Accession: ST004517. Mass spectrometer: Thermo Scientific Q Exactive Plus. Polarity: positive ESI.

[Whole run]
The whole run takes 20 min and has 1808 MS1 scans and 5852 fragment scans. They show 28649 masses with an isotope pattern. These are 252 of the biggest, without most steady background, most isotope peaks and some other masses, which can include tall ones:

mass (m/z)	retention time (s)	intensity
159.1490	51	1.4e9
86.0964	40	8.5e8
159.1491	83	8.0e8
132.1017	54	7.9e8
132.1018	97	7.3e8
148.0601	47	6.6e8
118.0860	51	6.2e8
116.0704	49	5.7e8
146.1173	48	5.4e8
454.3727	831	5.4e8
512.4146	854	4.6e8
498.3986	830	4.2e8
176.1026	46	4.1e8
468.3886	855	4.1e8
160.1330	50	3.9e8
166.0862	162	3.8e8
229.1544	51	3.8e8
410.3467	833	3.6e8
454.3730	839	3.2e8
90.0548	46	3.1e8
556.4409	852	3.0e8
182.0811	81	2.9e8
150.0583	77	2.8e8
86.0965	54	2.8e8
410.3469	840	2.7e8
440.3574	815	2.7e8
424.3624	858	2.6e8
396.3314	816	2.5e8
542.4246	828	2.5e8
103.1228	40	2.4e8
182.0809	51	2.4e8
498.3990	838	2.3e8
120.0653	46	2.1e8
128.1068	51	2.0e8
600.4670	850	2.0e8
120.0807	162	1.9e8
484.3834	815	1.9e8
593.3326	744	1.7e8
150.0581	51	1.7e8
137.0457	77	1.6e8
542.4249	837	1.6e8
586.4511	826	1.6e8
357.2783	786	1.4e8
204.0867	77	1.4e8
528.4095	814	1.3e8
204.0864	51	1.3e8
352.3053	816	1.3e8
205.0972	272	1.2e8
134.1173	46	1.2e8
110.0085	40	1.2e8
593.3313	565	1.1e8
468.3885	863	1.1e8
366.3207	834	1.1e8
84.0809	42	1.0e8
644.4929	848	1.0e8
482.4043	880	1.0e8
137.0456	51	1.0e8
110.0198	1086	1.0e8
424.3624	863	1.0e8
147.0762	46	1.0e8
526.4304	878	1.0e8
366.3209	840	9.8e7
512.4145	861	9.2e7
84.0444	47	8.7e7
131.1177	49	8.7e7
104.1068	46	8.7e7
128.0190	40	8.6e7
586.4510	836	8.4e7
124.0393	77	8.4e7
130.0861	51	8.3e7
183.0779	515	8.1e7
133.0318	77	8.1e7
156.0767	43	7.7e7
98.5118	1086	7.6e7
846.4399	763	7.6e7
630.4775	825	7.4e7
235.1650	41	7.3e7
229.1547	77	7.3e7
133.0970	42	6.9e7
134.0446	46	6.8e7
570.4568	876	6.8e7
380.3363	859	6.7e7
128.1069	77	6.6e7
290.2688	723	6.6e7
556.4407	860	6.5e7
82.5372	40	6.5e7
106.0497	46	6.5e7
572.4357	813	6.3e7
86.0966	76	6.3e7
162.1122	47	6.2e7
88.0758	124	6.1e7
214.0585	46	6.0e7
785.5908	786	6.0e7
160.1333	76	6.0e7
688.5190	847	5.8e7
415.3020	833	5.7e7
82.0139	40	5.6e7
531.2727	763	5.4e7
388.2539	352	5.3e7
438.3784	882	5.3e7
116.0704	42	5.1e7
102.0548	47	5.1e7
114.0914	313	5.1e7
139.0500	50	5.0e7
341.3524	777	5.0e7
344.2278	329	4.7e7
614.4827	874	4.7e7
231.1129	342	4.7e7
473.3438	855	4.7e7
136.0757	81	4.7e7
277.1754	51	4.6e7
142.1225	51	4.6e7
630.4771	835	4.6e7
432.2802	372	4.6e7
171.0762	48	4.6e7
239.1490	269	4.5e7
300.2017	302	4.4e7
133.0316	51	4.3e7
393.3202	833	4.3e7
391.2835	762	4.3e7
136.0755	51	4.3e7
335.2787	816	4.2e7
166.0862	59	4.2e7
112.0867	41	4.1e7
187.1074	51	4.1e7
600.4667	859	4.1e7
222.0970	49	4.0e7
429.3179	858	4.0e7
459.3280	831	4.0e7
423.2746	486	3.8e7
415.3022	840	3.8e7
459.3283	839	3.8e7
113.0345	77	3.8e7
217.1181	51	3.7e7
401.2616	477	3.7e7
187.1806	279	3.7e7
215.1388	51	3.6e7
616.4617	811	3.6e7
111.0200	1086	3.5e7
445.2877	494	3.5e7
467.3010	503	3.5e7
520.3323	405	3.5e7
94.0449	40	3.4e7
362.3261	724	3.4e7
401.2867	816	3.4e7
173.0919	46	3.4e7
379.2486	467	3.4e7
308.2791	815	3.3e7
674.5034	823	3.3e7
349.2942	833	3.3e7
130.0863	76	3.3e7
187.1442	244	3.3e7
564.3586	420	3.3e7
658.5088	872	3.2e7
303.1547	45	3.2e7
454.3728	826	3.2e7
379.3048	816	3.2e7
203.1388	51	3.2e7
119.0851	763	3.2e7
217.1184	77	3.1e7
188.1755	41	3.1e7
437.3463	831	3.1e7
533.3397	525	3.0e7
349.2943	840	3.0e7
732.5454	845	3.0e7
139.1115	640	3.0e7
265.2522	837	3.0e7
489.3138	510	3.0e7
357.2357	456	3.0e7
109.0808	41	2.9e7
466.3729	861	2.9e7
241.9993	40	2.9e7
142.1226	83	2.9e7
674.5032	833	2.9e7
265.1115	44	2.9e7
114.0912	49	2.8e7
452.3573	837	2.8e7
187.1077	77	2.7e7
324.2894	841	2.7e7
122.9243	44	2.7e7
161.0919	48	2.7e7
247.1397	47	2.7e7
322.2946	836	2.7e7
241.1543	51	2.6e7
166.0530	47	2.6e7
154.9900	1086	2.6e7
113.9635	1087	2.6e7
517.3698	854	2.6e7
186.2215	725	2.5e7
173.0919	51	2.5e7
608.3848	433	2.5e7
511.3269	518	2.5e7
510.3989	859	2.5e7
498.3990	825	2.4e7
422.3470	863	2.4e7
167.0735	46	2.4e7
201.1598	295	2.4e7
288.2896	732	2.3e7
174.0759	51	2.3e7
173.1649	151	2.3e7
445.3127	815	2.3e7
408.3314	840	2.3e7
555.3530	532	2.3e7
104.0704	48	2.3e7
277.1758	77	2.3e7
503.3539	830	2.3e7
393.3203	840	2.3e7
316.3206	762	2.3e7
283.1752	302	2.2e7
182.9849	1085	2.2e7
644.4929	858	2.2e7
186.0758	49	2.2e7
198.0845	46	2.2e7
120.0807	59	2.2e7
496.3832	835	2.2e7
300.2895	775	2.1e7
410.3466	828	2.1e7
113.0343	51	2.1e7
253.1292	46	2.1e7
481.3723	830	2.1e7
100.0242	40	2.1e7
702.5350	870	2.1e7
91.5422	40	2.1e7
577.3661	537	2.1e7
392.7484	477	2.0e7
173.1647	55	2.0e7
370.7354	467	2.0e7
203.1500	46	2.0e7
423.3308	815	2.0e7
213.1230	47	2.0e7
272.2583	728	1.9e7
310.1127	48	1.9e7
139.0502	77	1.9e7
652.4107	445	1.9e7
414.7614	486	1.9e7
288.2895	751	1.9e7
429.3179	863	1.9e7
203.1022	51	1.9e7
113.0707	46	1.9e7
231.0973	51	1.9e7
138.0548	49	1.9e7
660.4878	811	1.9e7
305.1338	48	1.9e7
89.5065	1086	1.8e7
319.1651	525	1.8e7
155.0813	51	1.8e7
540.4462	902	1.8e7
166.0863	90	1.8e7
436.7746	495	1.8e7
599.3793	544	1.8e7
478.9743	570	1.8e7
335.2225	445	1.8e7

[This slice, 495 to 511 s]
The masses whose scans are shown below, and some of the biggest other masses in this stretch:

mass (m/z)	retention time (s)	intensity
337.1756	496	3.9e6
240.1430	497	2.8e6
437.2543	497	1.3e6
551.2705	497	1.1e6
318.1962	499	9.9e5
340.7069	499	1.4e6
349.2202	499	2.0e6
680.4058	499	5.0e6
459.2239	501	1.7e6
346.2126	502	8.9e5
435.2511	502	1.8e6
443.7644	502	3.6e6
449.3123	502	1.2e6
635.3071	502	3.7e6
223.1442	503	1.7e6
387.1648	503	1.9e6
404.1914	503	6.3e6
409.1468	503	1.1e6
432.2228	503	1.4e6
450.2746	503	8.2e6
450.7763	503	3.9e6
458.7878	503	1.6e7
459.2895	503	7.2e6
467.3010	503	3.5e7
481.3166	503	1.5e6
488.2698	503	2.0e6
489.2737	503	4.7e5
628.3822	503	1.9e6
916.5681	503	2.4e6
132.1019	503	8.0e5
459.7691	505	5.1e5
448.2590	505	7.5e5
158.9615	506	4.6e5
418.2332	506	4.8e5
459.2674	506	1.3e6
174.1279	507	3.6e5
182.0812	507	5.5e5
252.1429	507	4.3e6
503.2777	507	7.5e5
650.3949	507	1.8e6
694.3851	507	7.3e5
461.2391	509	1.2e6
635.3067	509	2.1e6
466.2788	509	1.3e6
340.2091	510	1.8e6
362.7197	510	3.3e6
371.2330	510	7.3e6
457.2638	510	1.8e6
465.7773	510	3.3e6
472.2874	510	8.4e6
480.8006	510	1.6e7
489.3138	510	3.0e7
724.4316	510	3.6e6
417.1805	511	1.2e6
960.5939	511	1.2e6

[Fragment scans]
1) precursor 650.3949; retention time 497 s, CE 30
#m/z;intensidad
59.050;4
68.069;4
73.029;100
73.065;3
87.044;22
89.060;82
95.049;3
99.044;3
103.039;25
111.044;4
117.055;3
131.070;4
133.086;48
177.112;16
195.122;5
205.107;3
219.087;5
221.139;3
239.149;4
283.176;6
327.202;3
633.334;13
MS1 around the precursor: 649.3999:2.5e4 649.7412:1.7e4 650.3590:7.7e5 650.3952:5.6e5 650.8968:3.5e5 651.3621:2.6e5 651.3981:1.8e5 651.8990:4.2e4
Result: Ion C28H60NO15+, likely [M+NH4]+ of C28H56O15; structure open. The spectrum may be mixed.
Peak assignments:
- 73.029 = C3H5O2+
- 87.044 = C4H7O2+
- 89.060 = C4H9O2+
- 103.039 = C4H7O3+
- 111.044 = C6H7O2+
- 133.086 = C6H13O3+
- 177.112 = C8H17O4+
- 195.122 = C8H19O5+
- 219.087 = C9H15O6+
- 239.149 = C10H23O6+
- 283.176 = C12H27O7+
Chance of each structure:
- COC(=O)CCOCCOCCOCCOCCOCCOCCOCCOCCOCCOCCOCCOCCO as [M+NH4]+ 0.24
- CC(=O)OCCOCCOCCOCCOCCOCCOCCOCCOCCOCCOCCOCCOCCO as [M+NH4]+ 0.09
- NOCCOCCOCCOCCOCCOCCOCCOCCOCCOCCOCCOCCOCCOCCO as [M+H]+ 0.07
- O=CCOCCOCCOCCOCCOCCOCCOCCOCCOCCOCCOCCOCCOCCO as [M+NH4]+ (in silico) 0.03
- something else 0.57

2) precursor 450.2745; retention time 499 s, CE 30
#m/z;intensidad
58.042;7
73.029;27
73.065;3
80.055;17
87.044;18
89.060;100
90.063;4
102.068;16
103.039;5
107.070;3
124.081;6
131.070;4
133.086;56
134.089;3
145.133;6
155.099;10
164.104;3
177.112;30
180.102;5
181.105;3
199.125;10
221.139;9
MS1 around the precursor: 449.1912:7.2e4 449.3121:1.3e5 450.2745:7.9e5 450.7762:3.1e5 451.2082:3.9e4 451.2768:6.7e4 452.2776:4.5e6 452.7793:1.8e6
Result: Likely multiply charged ion. Another ion of the same compound would help confirm this.

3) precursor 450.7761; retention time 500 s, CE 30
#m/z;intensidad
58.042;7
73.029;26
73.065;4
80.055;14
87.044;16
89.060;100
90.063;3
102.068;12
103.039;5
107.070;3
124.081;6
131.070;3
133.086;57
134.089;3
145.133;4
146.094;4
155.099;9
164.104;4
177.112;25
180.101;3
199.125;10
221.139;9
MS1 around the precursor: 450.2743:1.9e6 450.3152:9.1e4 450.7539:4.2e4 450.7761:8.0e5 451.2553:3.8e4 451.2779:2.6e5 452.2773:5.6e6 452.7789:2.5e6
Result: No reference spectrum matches. No formula scored well. Fragments with one fitting formula: 133.086 C6H13O3+, 89.060 C4H9O2+, 87.044 C4H7O2+, 73.029 C3H5O2+. Commonly read as 133.086 (polyethylene glycol unit), 89.060 (polyethylene glycol unit), though other structures fit. The spectrum may be mixed.

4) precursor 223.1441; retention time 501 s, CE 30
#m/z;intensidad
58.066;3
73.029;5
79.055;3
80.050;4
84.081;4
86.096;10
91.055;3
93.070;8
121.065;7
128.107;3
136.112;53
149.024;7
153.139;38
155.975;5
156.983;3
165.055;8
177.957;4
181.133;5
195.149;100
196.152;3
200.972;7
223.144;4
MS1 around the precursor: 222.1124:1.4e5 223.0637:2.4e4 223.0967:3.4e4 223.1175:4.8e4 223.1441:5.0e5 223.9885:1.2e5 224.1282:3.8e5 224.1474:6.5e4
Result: Best ion formula, uncertain: C12H19N2O2+.
Peak assignments:
- 73.029 = C3H5O2+
- 86.096 = C5H12N+
- 93.070 = C7H9+
- 121.065 = C8H9O+
- 136.112 = C9H14N+ loss of C3H5NO2
- 153.139 = C9H17N2+ loss of C3H2O2
- 181.133 = C10H17N2O+ loss of C2H2O
- 195.149 = C11H19N2O+ loss of CO
- 223.144 = C12H19N2O2+ (precursor)

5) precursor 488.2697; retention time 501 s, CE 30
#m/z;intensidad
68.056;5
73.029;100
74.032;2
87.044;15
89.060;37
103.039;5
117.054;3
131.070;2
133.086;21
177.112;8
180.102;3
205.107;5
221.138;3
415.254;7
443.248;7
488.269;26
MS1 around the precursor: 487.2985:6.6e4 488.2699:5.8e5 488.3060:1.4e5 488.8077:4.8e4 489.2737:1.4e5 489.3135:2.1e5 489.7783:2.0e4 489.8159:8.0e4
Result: Best ion formula, uncertain: C20H42NO12+.
Peak assignments:
- 73.029 = C3H5O2+
- 87.044 = C4H7O2+
- 89.060 = C4H9O2+
- 103.039 = C4H7O3+
- 133.086 = C6H13O3+
- 177.112 = C8H17O4+
- 205.107 = C9H17O5+
- 415.254 = C18H39O10+ loss of C2H3NO2
- 443.248 = C19H39O11+ loss of CH3NO
- 488.269 = C20H42NO12+ (precursor)
Chance of each structure for C20H38O12 [M+NH4]+:
- O=COCCOCCOCCOCCOCCOCCOCCOCCOCCOC=O (in silico) 0.12
- O=C(O)CCOCCOCCOCCOCCOCCOCCOCCOCCC(=O)O 0.07
- something else 0.81

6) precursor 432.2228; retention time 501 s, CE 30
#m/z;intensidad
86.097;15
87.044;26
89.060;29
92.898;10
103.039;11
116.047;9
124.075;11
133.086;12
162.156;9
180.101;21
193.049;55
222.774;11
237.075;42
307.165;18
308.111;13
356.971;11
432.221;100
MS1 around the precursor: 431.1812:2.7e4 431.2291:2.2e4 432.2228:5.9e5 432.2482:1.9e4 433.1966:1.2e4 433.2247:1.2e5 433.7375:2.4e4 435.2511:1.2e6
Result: Best ion formula, uncertain: C20H34NO9+.
Peak assignments:
- 87.044 = C4H7O2+
- 89.060 = C4H9O2+
- 103.039 = C4H7O3+
- 133.086 = C6H13O3+
- 180.101 = C10H14NO2+
- 193.049 = C10H9O4+
- 237.075 = C12H13O5+
- 432.221 = C20H34NO9+ (precursor)

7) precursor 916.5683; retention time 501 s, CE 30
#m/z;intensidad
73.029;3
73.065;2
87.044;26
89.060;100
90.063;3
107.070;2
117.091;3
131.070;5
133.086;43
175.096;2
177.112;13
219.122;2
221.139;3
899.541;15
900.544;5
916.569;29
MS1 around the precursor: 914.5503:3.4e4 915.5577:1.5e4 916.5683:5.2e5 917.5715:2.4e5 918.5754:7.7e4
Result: Likely OCCOCCOCCOCCOCCOCCOCCOCCOCCOCCOCCOCCOCCOCCOCCOCCOCCOCCOCCOCCO (C40H82O21, [M+NH4]+). Class: Organooxygen compounds.
Peak assignments:
- 87.044 = C4H7O2+
- 89.060 = C4H9O2+ (piece *CCOCCO)
- 131.070 = C6H11O3+
- 133.086 = C6H13O3+ (piece *CCOCCOCCO)
- 177.112 = C8H17O4+ (piece *CCOCCOCCOCCO)
- 899.541 = C40H83O21+ loss of NH3
- 916.569 = C40H86NO21+ (precursor)
Chance of each structure for C40H82O21 [M+NH4]+:
- OCCOCCOCCOCCOCCOCCOCCOCCOCCOCCOCCOCCOCCOCCOCCOCCOCCOCCOCCOCCO 0.76
- something else 0.24

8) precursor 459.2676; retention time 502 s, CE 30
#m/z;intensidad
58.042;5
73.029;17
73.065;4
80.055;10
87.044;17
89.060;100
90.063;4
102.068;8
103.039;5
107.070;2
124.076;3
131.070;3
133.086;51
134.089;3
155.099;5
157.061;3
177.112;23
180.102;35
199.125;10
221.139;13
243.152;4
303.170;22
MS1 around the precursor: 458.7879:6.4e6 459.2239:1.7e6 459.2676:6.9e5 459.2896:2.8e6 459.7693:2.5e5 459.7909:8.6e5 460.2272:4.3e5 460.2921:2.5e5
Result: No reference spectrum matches. Ranked ion formulas (unconfirmed): C20H40N2NaO8+, score 0.22. Fragments with one fitting formula: 133.086 C6H13O3+, 103.039 C4H7O3+, 89.060 C4H9O2+, 87.044 C4H7O2+, 73.029 C3H5O2+. Commonly read as 133.086 (polyethylene glycol unit), 89.060 (polyethylene glycol unit), though other structures fit. The spectrum may be mixed.

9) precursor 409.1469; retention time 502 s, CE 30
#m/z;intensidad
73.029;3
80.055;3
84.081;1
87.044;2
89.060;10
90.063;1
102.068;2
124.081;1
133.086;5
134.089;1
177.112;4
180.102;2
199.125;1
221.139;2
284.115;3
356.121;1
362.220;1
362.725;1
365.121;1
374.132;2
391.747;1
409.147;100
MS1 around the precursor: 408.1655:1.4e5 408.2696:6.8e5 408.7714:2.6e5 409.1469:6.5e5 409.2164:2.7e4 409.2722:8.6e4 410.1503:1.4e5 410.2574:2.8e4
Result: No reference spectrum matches. No formula scored well. Fragments with one fitting formula: 133.086 C6H13O3+, 89.060 C4H9O2+, 87.044 C4H7O2+, 84.081 C5H10N+, 73.029 C3H5O2+. Commonly read as 133.086 (polyethylene glycol unit), 89.060 (polyethylene glycol unit), though other structures fit.

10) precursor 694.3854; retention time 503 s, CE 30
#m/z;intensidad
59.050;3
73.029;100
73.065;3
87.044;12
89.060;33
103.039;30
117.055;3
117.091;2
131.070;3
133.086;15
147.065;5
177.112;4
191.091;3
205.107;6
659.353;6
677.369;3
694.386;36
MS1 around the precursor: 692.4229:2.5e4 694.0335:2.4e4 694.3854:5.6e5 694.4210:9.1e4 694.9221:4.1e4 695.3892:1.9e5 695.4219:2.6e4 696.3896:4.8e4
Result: Ion C29H60NO17+, likely [M+NH4]+ of C29H56O17; structure open. Class: Carboxylic acids and derivatives.
Peak assignments:
- 73.029 = C3H5O2+
- 87.044 = C4H7O2+
- 89.060 = C4H9O2+
- 103.039 = C4H7O3+
- 133.086 = C6H13O3+
- 147.065 = C6H11O4+
- 205.107 = C9H17O5+
- 694.386 = C29H60NO17+ (precursor)
Chance of each structure for C29H56O17 [M+NH4]+:
- COC(=O)COCCOCCOCCOCCOCCOCCOCCOCCOCCOCCOCCOCCOCC(=O)O 0.14
- O=COCCOCCOCCOCCOCCOCCOCCOCCOCCOCCOCCOCCOCCOCC(=O)O (in silico) 0.07
- something else 0.79

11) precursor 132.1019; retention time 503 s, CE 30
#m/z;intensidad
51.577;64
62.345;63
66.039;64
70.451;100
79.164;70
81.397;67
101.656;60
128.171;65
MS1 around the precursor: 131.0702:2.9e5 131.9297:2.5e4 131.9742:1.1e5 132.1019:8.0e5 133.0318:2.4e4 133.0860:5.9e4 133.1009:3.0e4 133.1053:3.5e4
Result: Best ion formula, uncertain: C6H14NO2+. This scan alone may not settle the call. Much of the strong signal is not assigned to this ion.

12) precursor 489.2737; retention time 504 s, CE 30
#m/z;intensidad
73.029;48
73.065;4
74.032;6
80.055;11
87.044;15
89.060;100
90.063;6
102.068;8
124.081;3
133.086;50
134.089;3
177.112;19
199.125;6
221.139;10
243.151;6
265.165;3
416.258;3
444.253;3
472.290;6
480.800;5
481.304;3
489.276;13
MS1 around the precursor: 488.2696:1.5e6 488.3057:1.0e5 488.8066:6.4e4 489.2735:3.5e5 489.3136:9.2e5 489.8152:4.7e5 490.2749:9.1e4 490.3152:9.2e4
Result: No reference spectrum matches. Ranked ion formulas (unconfirmed): C21H47O8P2+, score 0.44. Fragments with one fitting formula: 133.086 C6H13O3+, 89.060 C4H9O2+, 87.044 C4H7O2+, 73.029 C3H5O2+. Commonly read as 133.086 (polyethylene glycol unit), 89.060 (polyethylene glycol unit), though other structures fit. The spectrum may be mixed.

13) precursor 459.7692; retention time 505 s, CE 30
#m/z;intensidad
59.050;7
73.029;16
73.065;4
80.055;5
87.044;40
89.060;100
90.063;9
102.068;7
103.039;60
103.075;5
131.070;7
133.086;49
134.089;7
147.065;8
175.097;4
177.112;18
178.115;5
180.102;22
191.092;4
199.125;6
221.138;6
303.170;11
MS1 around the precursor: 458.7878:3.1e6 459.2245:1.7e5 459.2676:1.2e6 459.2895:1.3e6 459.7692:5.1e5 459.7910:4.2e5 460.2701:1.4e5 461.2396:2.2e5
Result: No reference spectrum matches. No formula scored well. Fragments with one fitting formula: 133.086 C6H13O3+, 131.070 C6H11O3+, 103.039 C4H7O3+, 89.060 C4H9O2+, 87.044 C4H7O2+, 73.029 C3H5O2+, 59.050 C3H7O+. Commonly read as 133.086 (polyethylene glycol unit), 89.060 (polyethylene glycol unit), though other structures fit. The spectrum may be mixed.

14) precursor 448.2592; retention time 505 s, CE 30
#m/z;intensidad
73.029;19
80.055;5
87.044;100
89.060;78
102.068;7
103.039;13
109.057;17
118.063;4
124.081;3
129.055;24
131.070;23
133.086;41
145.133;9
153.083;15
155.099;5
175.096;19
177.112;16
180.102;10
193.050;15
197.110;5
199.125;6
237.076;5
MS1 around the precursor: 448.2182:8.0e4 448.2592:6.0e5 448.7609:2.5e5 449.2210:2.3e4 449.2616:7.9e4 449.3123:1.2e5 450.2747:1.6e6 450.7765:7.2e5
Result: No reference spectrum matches. No formula scored well. Fragments with one fitting formula: 145.133 C7H17N2O+, 133.086 C6H13O3+, 131.070 C6H11O3+, 129.055 C6H9O3+, 103.039 C4H7O3+, 89.060 C4H9O2+, 87.044 C4H7O2+, 73.029 C3H5O2+. Commonly read as 133.086 (polyethylene glycol unit), 89.060 (polyethylene glycol unit), though other structures fit.

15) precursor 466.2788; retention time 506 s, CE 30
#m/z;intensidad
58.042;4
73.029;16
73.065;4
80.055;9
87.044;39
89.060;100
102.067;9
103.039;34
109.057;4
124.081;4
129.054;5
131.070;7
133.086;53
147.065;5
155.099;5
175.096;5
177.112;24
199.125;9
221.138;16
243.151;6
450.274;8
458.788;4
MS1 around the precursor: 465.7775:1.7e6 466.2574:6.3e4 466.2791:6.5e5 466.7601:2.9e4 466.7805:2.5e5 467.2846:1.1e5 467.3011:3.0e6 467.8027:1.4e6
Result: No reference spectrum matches. Ranked ion formulas (unconfirmed): C25H40NO7+, score 0.56. Assuming C25H40NO7+: fragment formulas: 175.096 C8H15O4+, 147.065 C6H11O4+, 131.070 C6H11O3+, 129.054 C6H9O3+, 103.039 C4H7O3+, 87.044 C4H7O2+, 73.065 C4H9O+, 73.029 C3H5O2+. The spectrum may be mixed.

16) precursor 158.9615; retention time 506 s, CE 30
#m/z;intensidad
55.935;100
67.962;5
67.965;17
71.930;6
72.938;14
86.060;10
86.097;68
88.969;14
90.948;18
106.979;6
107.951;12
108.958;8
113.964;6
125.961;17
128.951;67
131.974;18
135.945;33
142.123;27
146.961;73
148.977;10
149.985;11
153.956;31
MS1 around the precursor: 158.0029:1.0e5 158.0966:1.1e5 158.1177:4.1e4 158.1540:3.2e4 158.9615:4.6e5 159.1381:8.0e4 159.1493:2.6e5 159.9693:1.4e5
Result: Likely salt cluster ion.

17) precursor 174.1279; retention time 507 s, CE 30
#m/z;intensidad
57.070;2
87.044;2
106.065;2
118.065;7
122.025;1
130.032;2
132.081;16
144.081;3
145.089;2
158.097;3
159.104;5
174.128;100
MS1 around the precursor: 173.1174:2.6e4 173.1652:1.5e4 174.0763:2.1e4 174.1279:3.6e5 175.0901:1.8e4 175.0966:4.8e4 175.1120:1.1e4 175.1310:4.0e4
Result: Likely 2,2,4-Trimethyl-1,2-dihydroquinoline, CC1=CC(C)(C)Nc2ccccc21 or a close isomer (C12H15N, [M+H]+). Class: Quinolines and derivatives.
Peak assignments:
- 57.070 = C4H9+
- 106.065 = C7H8N+ loss of C5H8
- 118.065 = C8H8N+ loss of C4H8
- 132.081 = C9H10N+ loss of C3H6
- 144.081 = C10H10N+ loss of C2H6
- 145.089 = C10H11N+•
- 158.097 = C11H12N+ loss of CH4
- 159.104 = C11H13N+•
- 174.128 = C12H16N+ (precursor)
Chance of each structure for C12H15N [M+H]+:
- 2,2,4-Trimethyl-1,2-dihydroquinoline, CC1=CC(C)(C)Nc2ccccc21 0.43
- something else 0.57

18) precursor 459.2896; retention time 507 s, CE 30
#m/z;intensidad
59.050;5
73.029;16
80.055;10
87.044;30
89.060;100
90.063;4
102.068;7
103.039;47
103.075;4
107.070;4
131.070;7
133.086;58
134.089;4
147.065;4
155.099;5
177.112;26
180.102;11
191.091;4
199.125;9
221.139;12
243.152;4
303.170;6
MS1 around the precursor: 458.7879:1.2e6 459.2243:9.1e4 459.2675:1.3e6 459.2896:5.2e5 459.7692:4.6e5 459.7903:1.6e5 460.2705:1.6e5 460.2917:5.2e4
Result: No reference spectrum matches. No formula scored well. Fragments with one fitting formula: 133.086 C6H13O3+, 131.070 C6H11O3+, 103.039 C4H7O3+, 89.060 C4H9O2+, 87.044 C4H7O2+, 73.029 C3H5O2+, 59.050 C3H7O+. Commonly read as 133.086 (polyethylene glycol unit), 89.060 (polyethylene glycol unit), though other structures fit. The spectrum may be mixed.

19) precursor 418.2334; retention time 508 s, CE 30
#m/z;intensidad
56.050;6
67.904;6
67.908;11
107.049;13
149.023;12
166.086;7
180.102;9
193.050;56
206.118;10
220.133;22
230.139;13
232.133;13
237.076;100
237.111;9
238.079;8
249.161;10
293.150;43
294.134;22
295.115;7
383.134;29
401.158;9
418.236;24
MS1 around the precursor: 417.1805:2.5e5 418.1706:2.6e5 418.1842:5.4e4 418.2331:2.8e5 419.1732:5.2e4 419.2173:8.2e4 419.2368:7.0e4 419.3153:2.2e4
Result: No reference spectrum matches. Ranked ion formulas (unconfirmed): C22H32N3O5+, score 0.56. Top candidate: [M+H]+ of C22H31N3O5. Assuming C22H32N3O5+: peaks explained: 294.134 C15H20NO5+, 293.150 C15H21N2O4+, 237.076 C12H13O5+, 232.133 C14H18NO2+, 230.139 C11H20NO4+, 220.133 C13H18NO2+, 206.118 C12H16NO2+, 193.050 C10H9O4+, 180.102 C10H14NO2+, 166.086 C9H12NO2+, 149.023 C8H5O3+, 107.049 C7H7O+, 56.050 C3H6N+. The spectrum may be mixed.

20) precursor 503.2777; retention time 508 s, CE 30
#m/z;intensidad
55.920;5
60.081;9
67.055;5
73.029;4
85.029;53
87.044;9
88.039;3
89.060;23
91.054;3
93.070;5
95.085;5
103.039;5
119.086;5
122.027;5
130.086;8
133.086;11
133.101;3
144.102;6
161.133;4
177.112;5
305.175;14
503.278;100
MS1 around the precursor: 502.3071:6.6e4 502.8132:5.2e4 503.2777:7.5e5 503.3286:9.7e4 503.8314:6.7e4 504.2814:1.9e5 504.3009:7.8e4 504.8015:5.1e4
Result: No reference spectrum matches. Ranked ion formulas (unconfirmed): C24H43N2O7S+, score 0.14. Fragments with one fitting formula: 161.133 C12H17+, 144.102 C7H14NO2+, 133.101 C10H13+, 133.086 C6H13O3+, 130.086 C6H12NO2+, 119.086 C9H11+, 103.039 C4H7O3+, 95.085 C7H11+, 93.070 C7H9+, 91.054 C7H7+, 89.060 C4H9O2+, 88.039 C3H6NO2+, 87.044 C4H7O2+, 85.029 C4H5O2+, 73.029 C3H5O2+, 67.055 C5H7+, 60.081 C3H10N+. Commonly read as 133.086 (polyethylene glycol unit), 89.060 (polyethylene glycol unit), 85.029 (the acylcarnitine marker), though other structures fit.

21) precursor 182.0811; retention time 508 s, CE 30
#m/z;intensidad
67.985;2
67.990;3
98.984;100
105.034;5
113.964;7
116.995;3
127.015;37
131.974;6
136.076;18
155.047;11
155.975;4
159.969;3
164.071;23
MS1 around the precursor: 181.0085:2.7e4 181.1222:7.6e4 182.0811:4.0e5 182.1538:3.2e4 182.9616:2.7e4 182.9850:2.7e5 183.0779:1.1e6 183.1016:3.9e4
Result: Composition C9H12NO3+; not identified further. This scan alone may not settle the call. Much of the strong signal is not assigned to this ion.

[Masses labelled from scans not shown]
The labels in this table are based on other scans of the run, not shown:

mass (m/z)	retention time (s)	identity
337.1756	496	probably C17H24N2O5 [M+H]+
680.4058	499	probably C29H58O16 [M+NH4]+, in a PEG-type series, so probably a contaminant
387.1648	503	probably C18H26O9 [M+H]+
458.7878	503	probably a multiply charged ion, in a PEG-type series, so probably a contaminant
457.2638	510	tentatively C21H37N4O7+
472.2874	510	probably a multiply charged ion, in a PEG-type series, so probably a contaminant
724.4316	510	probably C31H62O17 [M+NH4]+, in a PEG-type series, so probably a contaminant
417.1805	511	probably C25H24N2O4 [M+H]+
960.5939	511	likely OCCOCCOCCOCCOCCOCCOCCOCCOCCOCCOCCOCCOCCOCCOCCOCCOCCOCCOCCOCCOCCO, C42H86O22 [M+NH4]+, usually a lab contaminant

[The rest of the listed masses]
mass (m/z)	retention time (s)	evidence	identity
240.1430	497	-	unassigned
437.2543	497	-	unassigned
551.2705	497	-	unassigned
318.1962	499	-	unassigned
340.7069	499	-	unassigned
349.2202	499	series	probably a PEG-type polymer or detergent, one of a series with steps of C2H4O
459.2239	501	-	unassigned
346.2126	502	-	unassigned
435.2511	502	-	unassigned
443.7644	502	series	probably a PEG-type polymer or detergent, one of a series with steps of C2H4O
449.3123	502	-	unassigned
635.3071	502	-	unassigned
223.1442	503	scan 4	tentatively C12H19N2O2+
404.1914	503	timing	probably [M+NH4]+ of the molecule that gives 387.1648 (C18H26O9)
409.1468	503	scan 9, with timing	probably [M+Na]+ of the molecule that gives 387.1648 (C18H26O9)
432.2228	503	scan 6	tentatively C20H34NO9+
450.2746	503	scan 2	probably a multiply charged ion, in a PEG-type series, so probably a contaminant
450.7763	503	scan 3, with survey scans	probably an isotope peak of 450.2746
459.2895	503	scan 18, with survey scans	probably an isotope peak of 458.7878
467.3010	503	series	probably a PEG-type polymer or detergent, one of a series with steps of C2H4O
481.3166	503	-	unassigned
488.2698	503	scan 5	tentatively C20H42NO12+
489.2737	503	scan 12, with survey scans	probably an isotope peak of 488.2698
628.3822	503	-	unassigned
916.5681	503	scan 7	likely OCCOCCOCCOCCOCCOCCOCCOCCOCCOCCOCCOCCOCCOCCOCCOCCOCCOCCOCCOCCO, C40H82O21 [M+NH4]+, usually a lab contaminant
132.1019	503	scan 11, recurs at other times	tentatively C6H14NO2+ (the spectrum may be mixed) (perhaps background, or a peak's tail)
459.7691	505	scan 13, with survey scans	probably an isotope peak of 459.2674
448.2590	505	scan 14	unassigned
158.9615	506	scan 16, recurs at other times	probably a salt cluster ion (perhaps background, or a peak's tail)
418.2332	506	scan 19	unassigned
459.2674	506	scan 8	unassigned
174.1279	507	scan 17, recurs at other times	likely 2,2,4-Trimethyl-1,2-dihydroquinoline or an isomer, C12H15N [M+H]+, usually a lab contaminant (perhaps background, or a peak's tail)
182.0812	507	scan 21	probably C9H12NO3+ (the spectrum may be mixed)
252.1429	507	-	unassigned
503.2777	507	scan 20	unassigned
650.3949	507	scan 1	probably C28H56O15 [M+NH4]+ (the spectrum may be mixed)
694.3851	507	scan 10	probably C29H56O17 [M+NH4]+
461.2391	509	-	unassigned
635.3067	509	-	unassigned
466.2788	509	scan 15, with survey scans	probably an isotope peak of 465.7773
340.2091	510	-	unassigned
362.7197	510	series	probably a PEG-type polymer or detergent, one of a series with steps of C2H4O
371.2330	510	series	probably a PEG-type polymer or detergent, one of a series with steps of C2H4O
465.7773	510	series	probably a PEG-type polymer or detergent, one of a series with steps of C2H4O
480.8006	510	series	probably a PEG-type polymer or detergent, one of a series with steps of C2H4O
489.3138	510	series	probably a PEG-type polymer or detergent, one of a series with steps of C2H4O

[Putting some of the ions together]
- At 503 s, 3 masses probably come from one molecule, C18H26O9: 387.1648 [M+H]+, 409.1468 [M+Na]+ and 404.1914 [M+NH4]+.